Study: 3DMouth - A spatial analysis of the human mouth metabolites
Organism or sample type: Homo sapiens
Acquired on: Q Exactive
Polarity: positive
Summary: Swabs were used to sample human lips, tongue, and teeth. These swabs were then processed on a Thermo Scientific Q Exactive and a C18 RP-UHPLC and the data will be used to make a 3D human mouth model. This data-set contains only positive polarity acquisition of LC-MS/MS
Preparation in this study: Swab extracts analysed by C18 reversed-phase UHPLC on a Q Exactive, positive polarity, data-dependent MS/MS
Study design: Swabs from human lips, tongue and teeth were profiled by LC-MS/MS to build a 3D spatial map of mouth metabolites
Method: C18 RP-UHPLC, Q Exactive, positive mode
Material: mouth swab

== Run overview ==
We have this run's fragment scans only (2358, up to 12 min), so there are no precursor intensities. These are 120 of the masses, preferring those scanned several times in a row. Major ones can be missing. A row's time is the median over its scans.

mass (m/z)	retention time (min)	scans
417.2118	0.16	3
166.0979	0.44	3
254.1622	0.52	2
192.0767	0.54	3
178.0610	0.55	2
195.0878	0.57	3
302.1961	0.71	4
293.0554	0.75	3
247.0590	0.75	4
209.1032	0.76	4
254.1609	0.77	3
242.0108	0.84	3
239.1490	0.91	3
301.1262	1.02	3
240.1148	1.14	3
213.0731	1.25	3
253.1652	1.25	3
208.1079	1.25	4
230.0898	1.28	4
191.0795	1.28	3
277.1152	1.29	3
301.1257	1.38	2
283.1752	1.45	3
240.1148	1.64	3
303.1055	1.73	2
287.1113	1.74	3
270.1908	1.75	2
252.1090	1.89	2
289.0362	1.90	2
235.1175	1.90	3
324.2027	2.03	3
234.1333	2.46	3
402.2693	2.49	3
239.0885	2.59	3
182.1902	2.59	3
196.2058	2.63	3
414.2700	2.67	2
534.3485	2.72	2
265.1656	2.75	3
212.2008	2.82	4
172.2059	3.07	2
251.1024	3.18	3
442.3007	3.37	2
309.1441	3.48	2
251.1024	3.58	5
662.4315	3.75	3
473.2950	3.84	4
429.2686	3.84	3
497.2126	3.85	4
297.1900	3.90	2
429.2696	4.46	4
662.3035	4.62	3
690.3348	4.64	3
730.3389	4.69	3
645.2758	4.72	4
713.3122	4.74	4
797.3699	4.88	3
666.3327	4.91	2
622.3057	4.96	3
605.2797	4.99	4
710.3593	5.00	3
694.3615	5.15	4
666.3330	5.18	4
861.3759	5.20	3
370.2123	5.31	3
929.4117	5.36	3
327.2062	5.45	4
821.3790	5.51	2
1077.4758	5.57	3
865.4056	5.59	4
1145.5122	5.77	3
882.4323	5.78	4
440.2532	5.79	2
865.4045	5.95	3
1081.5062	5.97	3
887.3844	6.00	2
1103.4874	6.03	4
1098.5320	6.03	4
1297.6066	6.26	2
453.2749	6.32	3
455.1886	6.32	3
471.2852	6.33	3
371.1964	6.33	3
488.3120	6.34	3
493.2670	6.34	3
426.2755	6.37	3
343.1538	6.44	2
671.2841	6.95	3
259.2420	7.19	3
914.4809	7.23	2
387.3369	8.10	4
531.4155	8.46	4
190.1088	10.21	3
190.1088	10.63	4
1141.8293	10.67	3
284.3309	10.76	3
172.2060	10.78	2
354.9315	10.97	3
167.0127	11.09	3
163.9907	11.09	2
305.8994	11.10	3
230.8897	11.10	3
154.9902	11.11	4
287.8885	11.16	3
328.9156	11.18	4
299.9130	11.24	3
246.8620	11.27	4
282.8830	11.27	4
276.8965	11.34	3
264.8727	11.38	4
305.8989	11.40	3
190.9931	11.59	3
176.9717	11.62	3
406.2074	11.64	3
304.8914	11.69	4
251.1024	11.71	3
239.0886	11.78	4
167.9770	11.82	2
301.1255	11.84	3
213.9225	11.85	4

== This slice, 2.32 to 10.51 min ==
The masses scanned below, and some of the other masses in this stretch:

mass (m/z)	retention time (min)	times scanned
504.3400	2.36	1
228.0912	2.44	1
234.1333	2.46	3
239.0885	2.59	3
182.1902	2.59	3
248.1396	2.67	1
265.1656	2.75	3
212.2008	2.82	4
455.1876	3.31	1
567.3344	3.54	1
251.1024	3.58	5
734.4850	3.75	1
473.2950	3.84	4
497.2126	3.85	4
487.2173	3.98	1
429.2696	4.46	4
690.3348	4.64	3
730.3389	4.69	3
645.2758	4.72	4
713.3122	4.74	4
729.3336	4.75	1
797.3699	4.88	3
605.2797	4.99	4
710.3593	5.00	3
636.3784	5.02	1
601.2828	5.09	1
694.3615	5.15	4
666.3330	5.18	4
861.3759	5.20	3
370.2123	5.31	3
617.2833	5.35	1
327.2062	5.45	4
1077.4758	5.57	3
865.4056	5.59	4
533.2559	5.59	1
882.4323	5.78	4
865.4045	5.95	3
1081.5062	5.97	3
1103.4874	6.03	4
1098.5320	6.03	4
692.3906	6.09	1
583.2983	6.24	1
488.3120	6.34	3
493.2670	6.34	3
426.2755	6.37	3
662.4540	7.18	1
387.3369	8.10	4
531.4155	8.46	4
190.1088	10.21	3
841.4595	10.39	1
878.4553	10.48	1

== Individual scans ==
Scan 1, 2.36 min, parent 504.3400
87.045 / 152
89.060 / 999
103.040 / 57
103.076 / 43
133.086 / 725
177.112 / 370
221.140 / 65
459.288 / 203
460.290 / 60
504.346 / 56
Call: Fragments: 221.140 C10H21O5+, 177.112 C8H17O4+, 103.076 C5H11O2+, 103.040 C4H7O3+, 89.060 C4H9O2+, 87.045 C4H7O2+. Tentatively CCOCCOCCOCCOCCOCCOCCOCCOCCOCCOCCO (C22H46O11, [M+NH4]+).
Ranked candidates for C22H46O11 [M+NH4]+: CCOCCOCCOCCOCCOCCOCCOCCOCCOCCOCCO (0.62) | OCCOCCOCCOCCOCCCCOCCOCCOCCOCCOCCO (0.03) | something else (0.35)

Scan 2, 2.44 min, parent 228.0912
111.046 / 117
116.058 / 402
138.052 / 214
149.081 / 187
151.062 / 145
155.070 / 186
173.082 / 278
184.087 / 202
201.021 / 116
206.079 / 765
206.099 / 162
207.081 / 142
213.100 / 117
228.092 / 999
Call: Unknown.

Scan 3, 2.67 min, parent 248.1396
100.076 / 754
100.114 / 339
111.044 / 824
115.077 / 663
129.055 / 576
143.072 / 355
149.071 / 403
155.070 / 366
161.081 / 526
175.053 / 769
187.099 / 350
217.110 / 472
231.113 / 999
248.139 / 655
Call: Neutral losses: NH3 to 231.113. Ion formula probably C13H18N3O2+.

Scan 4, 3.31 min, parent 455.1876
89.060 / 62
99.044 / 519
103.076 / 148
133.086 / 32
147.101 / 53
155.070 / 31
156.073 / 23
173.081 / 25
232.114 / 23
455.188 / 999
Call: Tentatively Lactone G (AA-DEG), O=C1CCCCC(=O)OCCOCCO1 (C10H16O5, [2M+Na]+). Another ion of the same compound would help confirm this.

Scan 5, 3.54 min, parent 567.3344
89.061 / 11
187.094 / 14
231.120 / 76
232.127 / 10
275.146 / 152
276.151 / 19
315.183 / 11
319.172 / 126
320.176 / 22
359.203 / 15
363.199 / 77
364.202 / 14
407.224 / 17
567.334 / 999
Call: Ion formula probably C25H52NaO12+.

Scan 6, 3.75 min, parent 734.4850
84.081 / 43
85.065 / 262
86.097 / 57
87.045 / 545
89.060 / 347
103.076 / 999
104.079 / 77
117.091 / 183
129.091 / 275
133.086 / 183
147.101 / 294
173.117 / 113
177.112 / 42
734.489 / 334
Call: Ion formula probably C34H72NO15+. The call may need more than this one scan.
Ranked candidates for C34H68O15 [M+NH4]+: CCCCCCCCOCCOCCOCCOCCOCCOCCOCCOCCOCCOCCOCCOCCOCC(=O)O (0.33) | something else (0.67)

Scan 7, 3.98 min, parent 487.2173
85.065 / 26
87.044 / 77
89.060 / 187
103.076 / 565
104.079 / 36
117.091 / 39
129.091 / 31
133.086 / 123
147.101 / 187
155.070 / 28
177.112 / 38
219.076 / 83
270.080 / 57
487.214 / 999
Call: Likely formula C21H36O11 ([M+Na]+, ion C21H36NaO11+). Another ion of the same compound would help confirm this.

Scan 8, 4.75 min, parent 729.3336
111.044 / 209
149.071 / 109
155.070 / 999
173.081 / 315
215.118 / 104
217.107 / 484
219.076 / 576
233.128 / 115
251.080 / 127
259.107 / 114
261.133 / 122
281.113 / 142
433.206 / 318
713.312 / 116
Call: No annotation.

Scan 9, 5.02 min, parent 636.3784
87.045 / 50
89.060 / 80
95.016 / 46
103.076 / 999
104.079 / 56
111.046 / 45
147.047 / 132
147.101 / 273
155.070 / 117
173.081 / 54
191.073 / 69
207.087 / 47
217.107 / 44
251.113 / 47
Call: Fragments with one fitting formula: 89.060 C4H9O2+, 87.045 C4H7O2+.

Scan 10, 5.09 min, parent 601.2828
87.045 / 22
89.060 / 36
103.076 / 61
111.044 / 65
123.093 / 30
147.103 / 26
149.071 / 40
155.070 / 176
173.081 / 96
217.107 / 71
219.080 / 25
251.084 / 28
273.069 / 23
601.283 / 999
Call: Fragments with one fitting formula: 123.093 C7H11N2+, 89.060 C4H9O2+, 87.045 C4H7O2+. Possible markers: 89.060 (polyethylene glycol unit).

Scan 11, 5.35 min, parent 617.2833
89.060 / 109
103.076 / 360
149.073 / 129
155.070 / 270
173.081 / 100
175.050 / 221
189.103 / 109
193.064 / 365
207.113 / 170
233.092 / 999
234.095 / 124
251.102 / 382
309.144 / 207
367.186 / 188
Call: Fragments with one fitting formula: 89.060 C4H9O2+.

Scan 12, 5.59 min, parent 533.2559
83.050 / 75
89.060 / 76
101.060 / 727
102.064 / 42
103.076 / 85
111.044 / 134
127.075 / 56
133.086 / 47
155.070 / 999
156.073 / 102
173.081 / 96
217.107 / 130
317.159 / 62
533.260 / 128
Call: Fragments with one fitting formula: 89.060 C4H9O2+, 83.050 C5H7O+.

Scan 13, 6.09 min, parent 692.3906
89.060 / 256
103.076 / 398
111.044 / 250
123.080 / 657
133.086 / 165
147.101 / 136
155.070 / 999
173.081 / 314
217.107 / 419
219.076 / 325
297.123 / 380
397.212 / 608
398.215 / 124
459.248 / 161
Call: Fragments with one fitting formula: 89.060 C4H9O2+. Possible markers: 89.060 (polyethylene glycol unit).

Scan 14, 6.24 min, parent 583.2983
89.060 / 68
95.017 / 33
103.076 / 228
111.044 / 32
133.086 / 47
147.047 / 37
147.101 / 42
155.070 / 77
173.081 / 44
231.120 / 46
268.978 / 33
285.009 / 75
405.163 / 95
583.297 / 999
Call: Fragments with one fitting formula: 89.060 C4H9O2+. Possible markers: 89.060 (polyethylene glycol unit).

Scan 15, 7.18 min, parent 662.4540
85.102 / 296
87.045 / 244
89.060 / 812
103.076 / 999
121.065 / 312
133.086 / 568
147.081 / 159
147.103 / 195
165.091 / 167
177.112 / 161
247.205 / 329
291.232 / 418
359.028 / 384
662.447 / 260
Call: Assigned product ions: 291.232 C19H31O2+, 247.205 C17H27O+, 121.065 C8H9O+, 103.076 C5H11O2+, 89.060 C4H9O2+, 85.102 C6H13+. Tentatively CCCCCCCCCc1ccc(OCCOCCOCCOCCOCCOCCOCCOCCOCCC(=O)O)cc1 or a related isomer (C34H60O11, [M+NH4]+).
Ranked candidates for C34H60O11 [M+NH4]+: CCCCCCCCCc1ccc(OCCOCCOCCOCCOCCOCCOCCOCCOCCC(=O)O)cc1 (0.07) | CCCCCCCCCc1ccc(OCCOCCOCCOCCOCCOCCOCCOCCOCC(=O)OC)cc1 (0.04) | something else (0.89)

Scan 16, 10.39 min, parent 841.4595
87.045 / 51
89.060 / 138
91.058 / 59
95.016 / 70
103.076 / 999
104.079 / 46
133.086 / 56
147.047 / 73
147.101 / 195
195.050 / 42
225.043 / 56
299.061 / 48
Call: Fragments with one fitting formula: 89.060 C4H9O2+, 87.045 C4H7O2+.

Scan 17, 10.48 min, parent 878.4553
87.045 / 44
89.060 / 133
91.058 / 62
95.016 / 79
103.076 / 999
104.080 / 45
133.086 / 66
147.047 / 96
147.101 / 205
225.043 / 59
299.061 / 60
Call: Ion formula probably C38H72NO21+.

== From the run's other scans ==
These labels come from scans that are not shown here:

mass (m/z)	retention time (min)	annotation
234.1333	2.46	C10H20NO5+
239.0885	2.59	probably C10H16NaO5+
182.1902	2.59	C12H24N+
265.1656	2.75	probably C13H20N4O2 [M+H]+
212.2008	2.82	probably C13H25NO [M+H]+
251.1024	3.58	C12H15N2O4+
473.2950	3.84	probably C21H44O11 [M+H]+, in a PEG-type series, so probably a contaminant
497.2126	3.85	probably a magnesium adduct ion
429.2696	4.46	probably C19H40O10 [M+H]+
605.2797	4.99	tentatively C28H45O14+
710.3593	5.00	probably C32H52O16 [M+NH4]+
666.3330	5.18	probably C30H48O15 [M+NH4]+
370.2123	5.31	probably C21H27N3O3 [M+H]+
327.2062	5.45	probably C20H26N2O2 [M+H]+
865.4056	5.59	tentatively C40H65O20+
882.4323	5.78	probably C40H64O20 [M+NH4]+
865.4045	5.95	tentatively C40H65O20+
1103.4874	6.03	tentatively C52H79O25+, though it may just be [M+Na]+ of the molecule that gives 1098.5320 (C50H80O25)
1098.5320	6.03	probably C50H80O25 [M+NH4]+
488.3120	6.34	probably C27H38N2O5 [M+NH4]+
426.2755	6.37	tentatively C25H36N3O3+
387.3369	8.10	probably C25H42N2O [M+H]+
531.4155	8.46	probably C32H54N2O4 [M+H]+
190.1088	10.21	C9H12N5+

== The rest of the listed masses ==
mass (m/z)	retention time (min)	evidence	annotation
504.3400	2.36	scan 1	tentatively CCOCCOCCOCCOCCOCCOCCOCCOCCOCCOCCO, C22H46O11 [M+NH4]+, usually a lab contaminant
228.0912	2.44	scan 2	unknown
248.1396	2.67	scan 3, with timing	probably [M+H-NH3]+ of the molecule that gives 265.1656 (C13H20N4O2)
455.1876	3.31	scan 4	tentatively Lactone G (AA-DEG), C10H16O5 [2M+Na]+, usually a lab contaminant
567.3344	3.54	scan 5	tentatively C25H52NaO12+
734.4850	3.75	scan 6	tentatively C34H72NO15+, in a PEG-type series, so probably a contaminant
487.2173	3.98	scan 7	probably C21H36O11 [M+Na]+
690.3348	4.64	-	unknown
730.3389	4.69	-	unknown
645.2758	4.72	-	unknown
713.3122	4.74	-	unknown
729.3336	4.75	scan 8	unknown
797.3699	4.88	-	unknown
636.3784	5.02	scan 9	unknown
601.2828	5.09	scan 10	unknown
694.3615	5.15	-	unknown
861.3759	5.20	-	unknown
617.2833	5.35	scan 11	unknown
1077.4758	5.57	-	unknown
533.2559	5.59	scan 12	unknown
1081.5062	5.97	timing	probably [M+H]+ of the molecule that gives 1098.5320 (C50H80O25)
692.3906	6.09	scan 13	unknown
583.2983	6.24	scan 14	unknown
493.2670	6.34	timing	probably [M+Na]+ of the molecule that gives 488.3120 (C27H38N2O5)
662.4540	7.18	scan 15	tentatively CCCCCCCCCc1ccc(OCCOCCOCCOCCOCCOCCOCCOCCOCCC(=O)O)cc1 or an isomer, C34H60O11 [M+NH4]+, usually a lab contaminant
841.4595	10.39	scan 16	unknown
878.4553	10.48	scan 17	tentatively C38H72NO21+

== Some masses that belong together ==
- At 2.75 min, 2 masses probably come from one molecule, C13H20N4O2: 265.1656 [M+H]+ and 248.1396 [M+H-NH3]+.
- At 6.03 min, 2 masses probably come from one molecule, C50H80O25: 1098.5320 [M+NH4]+ and 1081.5062 [M+H]+.
- At 6.34 min, 2 masses probably come from one molecule, C27H38N2O5: 488.3120 [M+NH4]+ and 493.2670 [M+Na]+.